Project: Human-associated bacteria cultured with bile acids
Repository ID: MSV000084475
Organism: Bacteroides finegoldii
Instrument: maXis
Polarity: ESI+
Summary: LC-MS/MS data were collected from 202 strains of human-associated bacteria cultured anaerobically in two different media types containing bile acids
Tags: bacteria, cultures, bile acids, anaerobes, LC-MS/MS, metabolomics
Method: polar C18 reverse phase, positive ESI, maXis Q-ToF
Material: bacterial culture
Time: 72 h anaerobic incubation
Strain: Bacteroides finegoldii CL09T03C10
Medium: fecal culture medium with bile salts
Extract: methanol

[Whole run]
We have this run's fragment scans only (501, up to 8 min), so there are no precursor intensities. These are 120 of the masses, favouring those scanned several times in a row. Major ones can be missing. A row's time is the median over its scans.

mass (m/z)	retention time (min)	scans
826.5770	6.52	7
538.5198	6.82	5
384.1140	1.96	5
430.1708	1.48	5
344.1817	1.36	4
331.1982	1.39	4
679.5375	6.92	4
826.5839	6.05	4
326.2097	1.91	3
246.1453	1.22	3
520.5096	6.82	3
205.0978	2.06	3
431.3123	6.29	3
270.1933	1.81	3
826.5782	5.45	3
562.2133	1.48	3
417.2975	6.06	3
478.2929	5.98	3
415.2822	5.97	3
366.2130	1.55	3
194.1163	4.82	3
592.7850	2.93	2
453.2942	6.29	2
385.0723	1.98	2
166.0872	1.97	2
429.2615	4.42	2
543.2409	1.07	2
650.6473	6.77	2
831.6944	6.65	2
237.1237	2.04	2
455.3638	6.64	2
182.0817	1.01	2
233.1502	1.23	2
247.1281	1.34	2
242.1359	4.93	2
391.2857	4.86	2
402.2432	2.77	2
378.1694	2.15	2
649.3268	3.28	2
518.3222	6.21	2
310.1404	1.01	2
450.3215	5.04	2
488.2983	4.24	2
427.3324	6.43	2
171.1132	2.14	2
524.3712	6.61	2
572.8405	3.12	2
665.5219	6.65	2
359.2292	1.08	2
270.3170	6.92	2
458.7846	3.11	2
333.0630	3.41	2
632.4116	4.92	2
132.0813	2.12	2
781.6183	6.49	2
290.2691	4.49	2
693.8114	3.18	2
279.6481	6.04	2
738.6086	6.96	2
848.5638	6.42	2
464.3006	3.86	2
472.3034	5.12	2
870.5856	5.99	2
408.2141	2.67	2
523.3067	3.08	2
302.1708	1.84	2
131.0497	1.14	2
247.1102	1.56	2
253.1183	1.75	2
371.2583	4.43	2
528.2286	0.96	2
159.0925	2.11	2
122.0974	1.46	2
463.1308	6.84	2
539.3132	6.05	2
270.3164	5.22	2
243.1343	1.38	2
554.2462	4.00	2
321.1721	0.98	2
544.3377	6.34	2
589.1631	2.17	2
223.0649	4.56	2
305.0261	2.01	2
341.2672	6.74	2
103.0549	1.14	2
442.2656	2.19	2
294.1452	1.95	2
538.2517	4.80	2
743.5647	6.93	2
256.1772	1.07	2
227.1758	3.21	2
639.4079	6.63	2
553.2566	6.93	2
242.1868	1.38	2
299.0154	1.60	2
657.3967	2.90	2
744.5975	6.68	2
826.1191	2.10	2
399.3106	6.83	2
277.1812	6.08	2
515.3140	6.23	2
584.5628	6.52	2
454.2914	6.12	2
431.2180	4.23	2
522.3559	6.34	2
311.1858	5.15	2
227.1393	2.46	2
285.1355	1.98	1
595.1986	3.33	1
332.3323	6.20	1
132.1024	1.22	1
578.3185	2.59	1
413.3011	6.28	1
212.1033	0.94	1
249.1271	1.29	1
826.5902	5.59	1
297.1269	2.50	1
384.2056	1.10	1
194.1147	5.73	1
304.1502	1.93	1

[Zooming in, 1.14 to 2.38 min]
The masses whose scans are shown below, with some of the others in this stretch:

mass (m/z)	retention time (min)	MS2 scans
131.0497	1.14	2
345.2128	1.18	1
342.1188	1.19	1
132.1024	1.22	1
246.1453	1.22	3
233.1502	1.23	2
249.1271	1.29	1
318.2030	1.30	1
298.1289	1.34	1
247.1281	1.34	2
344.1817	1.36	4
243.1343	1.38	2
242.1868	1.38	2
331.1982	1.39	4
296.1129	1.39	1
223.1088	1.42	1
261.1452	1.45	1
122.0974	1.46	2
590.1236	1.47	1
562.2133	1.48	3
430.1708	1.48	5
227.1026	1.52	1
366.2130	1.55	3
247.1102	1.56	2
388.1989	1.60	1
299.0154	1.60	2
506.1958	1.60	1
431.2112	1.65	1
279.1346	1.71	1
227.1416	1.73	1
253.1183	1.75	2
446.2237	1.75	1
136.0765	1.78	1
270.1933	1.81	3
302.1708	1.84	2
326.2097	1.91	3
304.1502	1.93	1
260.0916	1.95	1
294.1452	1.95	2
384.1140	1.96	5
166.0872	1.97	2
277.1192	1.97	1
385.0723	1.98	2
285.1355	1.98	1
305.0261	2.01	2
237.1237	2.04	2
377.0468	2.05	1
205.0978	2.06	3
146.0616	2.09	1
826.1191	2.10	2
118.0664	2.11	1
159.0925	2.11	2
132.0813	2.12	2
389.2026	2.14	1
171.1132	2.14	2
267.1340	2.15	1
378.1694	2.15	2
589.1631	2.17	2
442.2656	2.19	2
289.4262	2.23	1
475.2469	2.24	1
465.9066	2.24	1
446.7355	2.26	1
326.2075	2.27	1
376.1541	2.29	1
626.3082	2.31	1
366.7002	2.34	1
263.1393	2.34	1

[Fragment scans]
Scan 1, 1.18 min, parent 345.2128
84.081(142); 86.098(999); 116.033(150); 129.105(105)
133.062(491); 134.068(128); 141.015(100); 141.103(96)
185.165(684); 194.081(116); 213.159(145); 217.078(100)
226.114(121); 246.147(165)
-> Ion formula probably C15H29N4O5+. Confidence 0.56.
Candidates for C15H28N4O5 [M+H]+, with the chance of each:
Leu-Val-Asn, CC(C)CC(N)C(=O)NC(C(=O)NC(CC(N)=O)C(=O)O)C(C)C (0.21)
Val-Ile-Asn, CCC(C)C(NC(=O)C(N)C(C)C)C(=O)NC(CC(N)=O)C(=O)O (0.06)
Ile-Val-Asn, CCC(C)C(N)C(=O)NC(C(=O)NC(CC(N)=O)C(=O)O)C(C)C (0.04)
not listed (0.69)
Peak assignments:
m/z 246.147 C10H20N3O4+
m/z 141.103 C7H13N2O+
m/z 133.062 C4H9N2O3+
m/z 86.098 C5H12N+
m/z 84.081 C5H10N+

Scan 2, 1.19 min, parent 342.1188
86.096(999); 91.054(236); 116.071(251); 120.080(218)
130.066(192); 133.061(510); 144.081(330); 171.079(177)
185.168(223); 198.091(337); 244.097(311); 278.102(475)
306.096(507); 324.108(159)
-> Ion C15H20NO8+, likely [M+H]+ of C15H19NO8; structure open. Confidence 0.92. Likely class: Carboxylic acids and derivatives. A better scan would help confirm this.
Candidates for C15H19NO8 [M+H]+, with the chance of each:
O=C(O)C(Cc1ccccc1)NCC(=O)C(O)C(O)C(O)C(=O)O (0.12)
O=C(O)C(Cc1ccccc1)NC(=O)C1OC(O)C(O)C(O)C1O (in silico) (0.10)
not listed (0.78)
Peak assignments:
m/z 324.108 C15H18NO7+
m/z 244.097 C14H14NO3+
m/z 198.091 C13H12NO+
m/z 144.081 C10H10N+
m/z 130.066 C9H8N+
m/z 116.071 C5H10NO2+
m/z 91.054 C7H7+
m/z 86.096 C5H12N+

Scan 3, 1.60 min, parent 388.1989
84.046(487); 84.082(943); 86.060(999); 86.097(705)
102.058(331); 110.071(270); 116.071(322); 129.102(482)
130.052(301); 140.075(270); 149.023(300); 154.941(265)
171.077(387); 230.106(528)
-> By mass alone: 171.077 C7H11N2O3+, 116.071 C5H10NO2+, 86.097 C5H12N+, 86.060 C4H8NO+, 84.082 C5H10N+, 84.046 C4H6NO+. Possible markers: 86.097 (leucine or isoleucine immonium), 84.082 (lysine or pipecolate immonium), 84.046 (glutamate or glutamine fragment).

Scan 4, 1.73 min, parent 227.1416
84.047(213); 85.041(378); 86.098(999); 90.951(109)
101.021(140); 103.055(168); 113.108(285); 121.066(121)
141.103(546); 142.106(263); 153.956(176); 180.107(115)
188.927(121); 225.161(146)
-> By mass alone: 141.103 C7H13N2O+, 121.066 C8H9O+, 113.108 C6H13N2+, 103.055 C8H7+.

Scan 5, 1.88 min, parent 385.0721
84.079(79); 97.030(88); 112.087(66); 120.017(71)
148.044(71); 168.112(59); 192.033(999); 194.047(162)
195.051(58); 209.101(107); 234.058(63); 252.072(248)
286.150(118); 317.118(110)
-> Formula candidates: C16H13N6O4S+ 0.08. By mass alone: 112.087 C5H10N3+, 97.030 C5H5O2+.

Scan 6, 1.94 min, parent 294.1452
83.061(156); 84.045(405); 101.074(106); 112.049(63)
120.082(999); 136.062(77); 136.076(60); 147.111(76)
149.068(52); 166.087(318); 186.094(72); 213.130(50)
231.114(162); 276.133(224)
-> [M+H]+ of C14H19N3O4; probably Gln-Phe, NC(=O)CCC(N)C(=O)NC(Cc1ccccc1)C(=O)O or a near isomer. Confidence 0.70. Likely class: Carboxylic acids and derivatives.
Peak assignments:
m/z 231.114 C13H15N2O2+
m/z 166.087 C9H12NO2+
m/z 136.076 C8H10NO+
m/z 120.082 C8H10N+
m/z 84.045 C4H6NO+
m/z 83.061 C4H7N2+

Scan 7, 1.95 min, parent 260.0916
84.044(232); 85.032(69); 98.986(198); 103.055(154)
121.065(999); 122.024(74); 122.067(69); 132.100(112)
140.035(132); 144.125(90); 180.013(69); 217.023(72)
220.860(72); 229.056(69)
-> Ion C14H14NO4+, likely [M+H]+ of C14H13NO4; structure open. Confidence 0.81.
Peak assignments:
m/z 140.035 C6H6NO3+
m/z 122.024 C6H4NO2+
m/z 121.065 C8H9O+
m/z 103.055 C8H7+
m/z 84.044 C4H6NO+

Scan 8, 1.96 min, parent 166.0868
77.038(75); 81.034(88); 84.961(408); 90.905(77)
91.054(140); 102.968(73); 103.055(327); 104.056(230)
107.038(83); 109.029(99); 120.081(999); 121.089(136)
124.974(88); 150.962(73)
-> Ion C9H12NO2+, likely [M+H]+ of C9H11NO2; structure open. Confidence 0.89.
Candidates for C9H11NO2 [M+H]+, with the chance of each:
Phenylalanine, NC(Cc1ccccc1)C(=O)O (0.13)
not listed (0.87)
Peak assignments:
m/z 121.089 C8H11N+•
m/z 120.081 C8H10N+
m/z 109.029 C6H5O2+
m/z 103.055 C8H7+
m/z 91.054 C7H7+
m/z 81.034 C5H5O+
m/z 77.038 C6H5+

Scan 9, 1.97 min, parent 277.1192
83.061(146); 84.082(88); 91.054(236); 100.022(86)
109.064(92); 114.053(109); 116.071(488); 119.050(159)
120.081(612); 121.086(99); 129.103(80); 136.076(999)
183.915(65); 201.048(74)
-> Comes out with scan 6, and the two masses fit one molecule, C14H19N3O4, as [M+H]+ there and [M+H-NH3]+ here. So this ion is probably C14H17N2O4+.
Peak assignments:
m/z 136.076 C8H10NO+
m/z 129.103 C6H13N2O+
m/z 120.081 C8H10N+
m/z 119.050 C8H7O+
m/z 116.071 C5H10NO2+
m/z 91.054 C7H7+
m/z 84.082 C5H10N+
m/z 83.061 C4H7N2+

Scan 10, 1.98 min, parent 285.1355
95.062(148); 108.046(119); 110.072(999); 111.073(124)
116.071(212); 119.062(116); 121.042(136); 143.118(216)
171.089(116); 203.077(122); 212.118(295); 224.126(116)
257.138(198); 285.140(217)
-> Ion C15H17N4O2+, likely [M+H]+ of C15H16N4O2; structure open. A better scan would help confirm this. Confidence 0.74.
Candidates for C15H16N4O2 [M+H]+, with the chance of each:
CYCLO(-HIS-PHE), O=C1NC(Cc2cnc[nH]2)C(=O)NC1Cc1ccccc1 (0.32)
not listed (0.68)
Peak assignments:
m/z 171.089 C6H11N4O2+
m/z 119.062 C7H7N2+
m/z 116.071 C5H10NO2+
m/z 110.072 C5H8N3+
m/z 95.062 C5H7N2+

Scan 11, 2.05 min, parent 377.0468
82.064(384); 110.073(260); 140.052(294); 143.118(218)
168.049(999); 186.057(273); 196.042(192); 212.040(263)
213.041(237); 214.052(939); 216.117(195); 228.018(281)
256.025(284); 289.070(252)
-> No confident match or formula.

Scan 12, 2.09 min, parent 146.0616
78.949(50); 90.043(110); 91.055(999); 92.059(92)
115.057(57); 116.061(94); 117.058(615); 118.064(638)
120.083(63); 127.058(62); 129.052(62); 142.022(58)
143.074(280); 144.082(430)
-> By mass alone: 91.055 C7H7+. Possible markers: 91.055 (benzyl or tropylium).

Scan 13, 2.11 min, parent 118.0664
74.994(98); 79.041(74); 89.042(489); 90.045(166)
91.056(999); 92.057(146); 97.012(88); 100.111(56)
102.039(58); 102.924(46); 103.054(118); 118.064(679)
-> Neutral losses: HCN to 91.056. By mass alone: 103.054 C8H7+.

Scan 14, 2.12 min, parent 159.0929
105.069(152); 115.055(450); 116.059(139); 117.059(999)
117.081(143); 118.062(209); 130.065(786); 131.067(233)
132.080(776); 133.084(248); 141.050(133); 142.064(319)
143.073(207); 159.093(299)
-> By mass alone: 130.065 C9H8N+, 115.055 C9H7+. Possible markers: 130.065 (indole methylene).

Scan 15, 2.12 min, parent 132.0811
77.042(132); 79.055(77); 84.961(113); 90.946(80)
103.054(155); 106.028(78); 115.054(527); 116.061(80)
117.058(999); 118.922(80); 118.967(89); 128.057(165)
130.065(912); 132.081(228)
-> The ion is C9H10N+. A better scan would help confirm this.

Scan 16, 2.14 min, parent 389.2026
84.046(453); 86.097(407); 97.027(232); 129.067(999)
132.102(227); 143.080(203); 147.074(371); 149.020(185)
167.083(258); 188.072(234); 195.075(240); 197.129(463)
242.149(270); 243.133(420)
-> By mass alone: 86.097 C5H12N+. Possible markers: 86.097 (leucine or isoleucine immonium).

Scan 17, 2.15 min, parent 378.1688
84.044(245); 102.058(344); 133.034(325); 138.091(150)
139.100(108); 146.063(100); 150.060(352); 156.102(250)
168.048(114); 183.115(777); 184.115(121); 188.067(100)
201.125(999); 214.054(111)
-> Tentatively Glu-Val-Met, CSCCC(NC(=O)C(NC(=O)C(N)CCC(=O)O)C(C)C)C(=O)O or a related isomer (C15H27N3O6S, [M+H]+). Confidence 0.50.
Peak assignments:
m/z 214.054 C9H12NO3S+
m/z 201.125 C9H17N2O3+
m/z 188.067 C6H10N3O4+
m/z 168.048 C8H10NOS+
m/z 156.102 C8H14NO2+
m/z 150.060 C5H12NO2S+
m/z 138.091 C8H12NO+
m/z 84.044 C4H6NO+

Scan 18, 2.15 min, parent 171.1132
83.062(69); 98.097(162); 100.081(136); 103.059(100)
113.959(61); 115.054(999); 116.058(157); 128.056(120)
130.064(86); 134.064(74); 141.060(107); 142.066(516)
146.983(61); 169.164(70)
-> Ion formula probably C8H15N2O2+. Some main peaks are unassigned, so the spectrum may be mixed.

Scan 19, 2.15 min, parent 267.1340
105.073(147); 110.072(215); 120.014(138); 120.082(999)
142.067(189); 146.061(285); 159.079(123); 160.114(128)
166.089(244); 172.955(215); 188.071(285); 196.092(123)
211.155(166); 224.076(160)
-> Ion formula probably C13H19N2O4+.

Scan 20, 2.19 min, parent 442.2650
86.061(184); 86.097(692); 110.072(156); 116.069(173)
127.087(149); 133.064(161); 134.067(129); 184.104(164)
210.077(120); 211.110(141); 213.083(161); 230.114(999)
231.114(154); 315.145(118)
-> Ion C20H36N5O6+, likely [M+H]+ of C20H35N5O6; structure open. A better scan would help confirm this. Confidence 0.88.
Candidates for C20H35N5O6 [M+H]+, with the chance of each:
CC(C)CC(N)C(=O)NC(C(=O)N1CCCC1C(=O)NC(CC(N)=O)C(=O)O)C(C)C (in silico) (0.07)
CCC(C)C(N)C(=O)NC(C(=O)N1CCCC1C(=O)NC(CC(N)=O)C(=O)O)C(C)C (in silico) (0.05)
not listed (0.88)
Peak assignments:
m/z 315.145 C13H21N3O6+•
m/z 230.114 C9H16N3O4+
m/z 211.110 C10H15N2O3+
m/z 210.077 C10H12NO4+
m/z 133.064 C7H7N3+•
m/z 127.087 C6H11N2O+
m/z 110.072 C5H8N3+
m/z 86.097 C5H12N+
m/z 86.061 C4H8NO+

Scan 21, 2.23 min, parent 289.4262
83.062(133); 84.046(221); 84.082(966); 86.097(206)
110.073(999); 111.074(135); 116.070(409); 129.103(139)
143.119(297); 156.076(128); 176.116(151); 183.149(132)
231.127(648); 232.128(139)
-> By mass alone: 86.097 C5H12N+, 84.082 C5H10N+, 84.046 C4H6NO+. Possible markers: 86.097 (leucine or isoleucine immonium), 84.082 (lysine or pipecolate immonium), 84.046 (glutamate or glutamine fragment).

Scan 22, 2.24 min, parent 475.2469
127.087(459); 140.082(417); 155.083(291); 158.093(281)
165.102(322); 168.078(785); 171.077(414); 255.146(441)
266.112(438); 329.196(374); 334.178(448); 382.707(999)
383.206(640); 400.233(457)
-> By mass alone: 171.077 C7H11N2O3+, 168.078 C7H10N3O2+, 158.093 C6H12N3O2+, 140.082 C6H10N3O+.

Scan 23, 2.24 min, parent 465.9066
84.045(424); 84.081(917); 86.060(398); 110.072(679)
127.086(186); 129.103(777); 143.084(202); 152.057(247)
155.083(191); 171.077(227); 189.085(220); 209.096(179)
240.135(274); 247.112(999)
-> By mass alone: 171.077 C7H11N2O3+, 155.083 C7H11N2O2+, 129.103 C6H13N2O+, 110.072 C5H8N3+, 86.060 C4H8NO+, 84.081 C5H10N+, 84.045 C4H6NO+. Possible markers: 110.072 (histidine immonium), 84.081 (lysine or pipecolate immonium), 84.045 (glutamate or glutamine fragment).

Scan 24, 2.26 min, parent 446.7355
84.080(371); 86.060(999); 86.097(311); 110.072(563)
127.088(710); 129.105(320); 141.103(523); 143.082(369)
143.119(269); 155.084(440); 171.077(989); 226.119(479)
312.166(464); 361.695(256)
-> By mass alone: 171.077 C7H11N2O3+, 143.119 C7H15N2O+, 143.082 C6H11N2O2+, 141.103 C7H13N2O+, 127.088 C6H11N2O+, 86.097 C5H12N+, 86.060 C4H8NO+, 84.080 C5H10N+. Possible markers: 86.097 (leucine or isoleucine immonium), 84.080 (lysine or pipecolate immonium).

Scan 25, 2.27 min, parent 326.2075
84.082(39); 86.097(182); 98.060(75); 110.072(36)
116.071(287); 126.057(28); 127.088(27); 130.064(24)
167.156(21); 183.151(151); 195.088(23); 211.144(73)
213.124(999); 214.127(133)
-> Tentatively Ile-Pro-Pro, CCC(C)C(N)C(=O)N1CCCC1C(=O)N1CCCC1C(=O)O or a related isomer (C16H27N3O4, [M+H]+). Confidence 0.52. Likely class: Polypeptides.
Candidates for C16H27N3O4 [M+H]+, with the chance of each:
Ile-Pro-Pro, CCC(C)C(N)C(=O)N1CCCC1C(=O)N1CCCC1C(=O)O (0.34)
Leu-Pro-Pro, CC(C)CC(N)C(=O)N1CCCC1C(=O)N1CCCC1C(=O)O (0.30)
not listed (0.36)
Peak assignments:
m/z 213.124 C10H17N2O3+
m/z 183.151 C10H19N2O+
m/z 116.071 C5H10NO2+
m/z 98.060 C5H8NO+
m/z 86.097 C5H12N+

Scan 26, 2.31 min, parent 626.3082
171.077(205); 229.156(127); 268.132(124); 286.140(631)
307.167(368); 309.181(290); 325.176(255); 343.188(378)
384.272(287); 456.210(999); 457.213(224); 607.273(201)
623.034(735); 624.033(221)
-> By mass alone: 171.077 C7H11N2O3+.

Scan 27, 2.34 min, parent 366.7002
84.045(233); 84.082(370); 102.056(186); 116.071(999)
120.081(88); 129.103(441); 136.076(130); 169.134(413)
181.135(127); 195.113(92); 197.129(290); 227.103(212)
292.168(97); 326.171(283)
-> By mass alone: 129.103 C6H13N2O+, 120.081 C8H10N+, 116.071 C5H10NO2+, 102.056 C4H8NO2+, 84.082 C5H10N+, 84.045 C4H6NO+. Possible markers: 84.082 (lysine or pipecolate immonium), 84.045 (glutamate or glutamine fragment).

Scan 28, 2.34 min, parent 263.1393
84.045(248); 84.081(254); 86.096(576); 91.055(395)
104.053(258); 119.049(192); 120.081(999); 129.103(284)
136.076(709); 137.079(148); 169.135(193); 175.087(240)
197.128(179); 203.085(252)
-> Ion formula probably C14H19N2O3+. Confidence 0.55.
Peak assignments:
m/z 175.087 C10H11N2O+
m/z 136.076 C8H10NO+
m/z 129.103 C6H13N2O+
m/z 120.081 C8H10N+
m/z 91.055 C7H7+
m/z 86.096 C5H12N+
m/z 84.081 C5H10N+
m/z 84.045 C4H6NO+

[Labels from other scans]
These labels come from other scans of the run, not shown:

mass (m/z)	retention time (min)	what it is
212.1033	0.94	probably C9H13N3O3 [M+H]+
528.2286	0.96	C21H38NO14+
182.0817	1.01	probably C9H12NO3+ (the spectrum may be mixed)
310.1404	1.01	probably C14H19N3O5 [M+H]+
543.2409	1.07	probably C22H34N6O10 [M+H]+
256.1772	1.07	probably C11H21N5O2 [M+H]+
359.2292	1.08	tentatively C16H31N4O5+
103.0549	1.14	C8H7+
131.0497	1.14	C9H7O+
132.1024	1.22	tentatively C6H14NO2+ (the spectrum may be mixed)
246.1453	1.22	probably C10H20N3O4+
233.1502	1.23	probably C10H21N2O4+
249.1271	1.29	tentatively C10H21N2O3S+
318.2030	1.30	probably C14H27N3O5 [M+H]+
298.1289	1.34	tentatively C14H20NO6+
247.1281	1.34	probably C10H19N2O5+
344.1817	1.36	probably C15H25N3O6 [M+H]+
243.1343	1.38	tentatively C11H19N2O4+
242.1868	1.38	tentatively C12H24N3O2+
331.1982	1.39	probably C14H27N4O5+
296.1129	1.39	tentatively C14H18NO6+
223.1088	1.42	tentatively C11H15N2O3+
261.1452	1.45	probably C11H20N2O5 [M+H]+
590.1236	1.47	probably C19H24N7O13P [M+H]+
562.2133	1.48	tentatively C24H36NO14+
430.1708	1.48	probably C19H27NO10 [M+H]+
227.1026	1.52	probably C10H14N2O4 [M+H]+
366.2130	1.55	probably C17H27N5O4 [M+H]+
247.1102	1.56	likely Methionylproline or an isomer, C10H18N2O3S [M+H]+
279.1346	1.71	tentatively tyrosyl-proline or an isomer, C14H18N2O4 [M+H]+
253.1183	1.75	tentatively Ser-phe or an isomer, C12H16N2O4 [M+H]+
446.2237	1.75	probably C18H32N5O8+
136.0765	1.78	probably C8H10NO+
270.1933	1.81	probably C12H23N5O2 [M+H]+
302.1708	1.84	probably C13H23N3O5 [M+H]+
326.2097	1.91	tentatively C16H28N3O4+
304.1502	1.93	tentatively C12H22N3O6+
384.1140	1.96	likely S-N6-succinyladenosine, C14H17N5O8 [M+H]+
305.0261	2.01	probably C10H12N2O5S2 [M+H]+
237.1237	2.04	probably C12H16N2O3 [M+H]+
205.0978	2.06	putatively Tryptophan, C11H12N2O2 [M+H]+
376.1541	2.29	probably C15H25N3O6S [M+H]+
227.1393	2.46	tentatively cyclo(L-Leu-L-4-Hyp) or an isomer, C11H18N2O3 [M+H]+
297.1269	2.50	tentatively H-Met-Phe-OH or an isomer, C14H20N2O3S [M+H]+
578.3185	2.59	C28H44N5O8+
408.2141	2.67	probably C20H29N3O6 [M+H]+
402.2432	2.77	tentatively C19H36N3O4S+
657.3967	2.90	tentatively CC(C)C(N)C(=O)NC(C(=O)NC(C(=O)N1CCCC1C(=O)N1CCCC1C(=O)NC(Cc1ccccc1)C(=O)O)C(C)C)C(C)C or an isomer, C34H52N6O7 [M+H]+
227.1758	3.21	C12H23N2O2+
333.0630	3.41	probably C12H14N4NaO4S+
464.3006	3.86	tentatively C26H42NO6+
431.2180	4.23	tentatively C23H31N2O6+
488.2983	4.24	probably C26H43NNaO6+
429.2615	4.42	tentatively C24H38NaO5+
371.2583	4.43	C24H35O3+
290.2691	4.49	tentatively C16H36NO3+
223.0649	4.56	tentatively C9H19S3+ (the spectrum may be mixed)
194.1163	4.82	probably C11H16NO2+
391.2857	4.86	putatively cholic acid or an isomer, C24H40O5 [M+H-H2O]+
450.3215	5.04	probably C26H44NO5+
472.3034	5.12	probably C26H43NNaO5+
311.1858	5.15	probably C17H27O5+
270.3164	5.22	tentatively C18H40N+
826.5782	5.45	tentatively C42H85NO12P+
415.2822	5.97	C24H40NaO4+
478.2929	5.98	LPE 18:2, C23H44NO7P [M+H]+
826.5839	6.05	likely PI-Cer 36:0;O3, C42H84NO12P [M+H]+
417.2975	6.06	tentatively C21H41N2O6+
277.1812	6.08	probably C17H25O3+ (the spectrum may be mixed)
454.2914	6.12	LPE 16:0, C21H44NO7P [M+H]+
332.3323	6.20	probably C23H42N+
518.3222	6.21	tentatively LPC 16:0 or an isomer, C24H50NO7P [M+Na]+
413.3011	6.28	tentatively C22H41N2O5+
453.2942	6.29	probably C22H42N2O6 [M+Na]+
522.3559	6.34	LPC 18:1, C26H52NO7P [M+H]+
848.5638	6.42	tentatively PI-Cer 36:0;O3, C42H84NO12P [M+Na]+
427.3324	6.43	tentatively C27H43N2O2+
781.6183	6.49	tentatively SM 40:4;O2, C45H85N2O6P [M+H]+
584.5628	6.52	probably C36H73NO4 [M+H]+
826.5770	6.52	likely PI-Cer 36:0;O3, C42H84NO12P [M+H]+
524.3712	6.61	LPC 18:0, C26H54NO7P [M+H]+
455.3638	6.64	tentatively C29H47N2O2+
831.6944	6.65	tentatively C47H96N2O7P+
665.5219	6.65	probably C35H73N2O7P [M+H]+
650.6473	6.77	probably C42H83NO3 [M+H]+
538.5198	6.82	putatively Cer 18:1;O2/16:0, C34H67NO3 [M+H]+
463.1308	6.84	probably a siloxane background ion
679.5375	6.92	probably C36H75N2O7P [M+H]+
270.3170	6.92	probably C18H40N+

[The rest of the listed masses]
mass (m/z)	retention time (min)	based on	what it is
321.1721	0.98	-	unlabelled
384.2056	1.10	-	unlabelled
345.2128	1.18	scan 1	tentatively C15H29N4O5+
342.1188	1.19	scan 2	probably C15H19NO8 [M+H]+
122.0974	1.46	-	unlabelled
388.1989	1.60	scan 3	unlabelled
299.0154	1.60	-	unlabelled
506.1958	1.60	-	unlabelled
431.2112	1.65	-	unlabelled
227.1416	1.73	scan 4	unlabelled
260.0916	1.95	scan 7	probably C14H13NO4 [M+H]+
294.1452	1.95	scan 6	likely Gln-Phe or an isomer, C14H19N3O4 [M+H]+
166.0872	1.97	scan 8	probably C9H11NO2 [M+H]+
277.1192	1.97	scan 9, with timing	probably [M+H-NH3]+ of the molecule that gives 294.1452 (likely Gln-Phe or an isomer)
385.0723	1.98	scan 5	unlabelled
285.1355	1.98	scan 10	probably C15H16N4O2 [M+H]+
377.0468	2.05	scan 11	unlabelled
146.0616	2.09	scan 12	unlabelled
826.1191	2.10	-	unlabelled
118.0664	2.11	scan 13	unlabelled
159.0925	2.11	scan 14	unlabelled
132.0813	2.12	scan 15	probably C9H10N+
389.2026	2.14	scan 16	unlabelled
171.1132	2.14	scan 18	tentatively C8H15N2O2+ (the spectrum may be mixed)
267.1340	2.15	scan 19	tentatively C13H19N2O4+
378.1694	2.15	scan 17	tentatively Glu-Val-Met or an isomer, C15H27N3O6S [M+H]+
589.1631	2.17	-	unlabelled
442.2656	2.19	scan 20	probably C20H35N5O6 [M+H]+
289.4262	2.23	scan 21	unlabelled
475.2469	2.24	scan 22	unlabelled
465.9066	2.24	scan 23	unlabelled
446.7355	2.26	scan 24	unlabelled
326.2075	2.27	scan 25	tentatively Ile-Pro-Pro or an isomer, C16H27N3O4 [M+H]+
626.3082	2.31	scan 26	unlabelled
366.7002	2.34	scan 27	unlabelled
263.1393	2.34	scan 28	tentatively C14H19N2O3+
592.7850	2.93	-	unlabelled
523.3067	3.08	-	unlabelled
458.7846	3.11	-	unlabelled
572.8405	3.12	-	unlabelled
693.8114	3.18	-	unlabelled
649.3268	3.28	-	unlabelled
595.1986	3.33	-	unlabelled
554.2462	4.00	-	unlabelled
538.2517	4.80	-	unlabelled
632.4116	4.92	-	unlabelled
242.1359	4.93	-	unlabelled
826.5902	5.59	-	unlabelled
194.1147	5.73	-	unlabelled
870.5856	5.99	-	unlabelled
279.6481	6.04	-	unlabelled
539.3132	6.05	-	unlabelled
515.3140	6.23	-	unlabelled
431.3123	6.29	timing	probably [M+H]+ of the molecule that gives 453.2942 (C22H42N2O6)
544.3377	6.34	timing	probably [M+Na]+ of the molecule that gives 522.3559 (LPC 18:1)
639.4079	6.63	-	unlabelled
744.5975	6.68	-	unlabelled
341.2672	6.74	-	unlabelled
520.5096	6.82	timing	probably [M+H-H2O]+ of the molecule that gives 538.5198 (putatively Cer 18:1;O2/16:0)
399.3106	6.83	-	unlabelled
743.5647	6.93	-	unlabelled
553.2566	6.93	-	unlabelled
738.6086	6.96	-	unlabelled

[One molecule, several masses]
- At 1.95 min, 2 masses probably come from one molecule, likely Gln-Phe or an isomer (C14H19N3O4): 294.1452 [M+H]+ and 277.1192 [M+H-NH3]+.
- At 6.29 min, 2 masses probably come from one molecule, C22H42N2O6: 453.2942 [M+Na]+ and 431.3123 [M+H]+.
- At 6.34 min, 2 masses probably come from one molecule, LPC 18:1 (C26H52NO7P): 522.3559 [M+H]+ and 544.3377 [M+Na]+.
- At 6.82 min, 2 masses probably come from one molecule, putatively Cer 18:1;O2/16:0 (C34H67NO3): 538.5198 [M+H]+ and 520.5096 [M+H-H2O]+.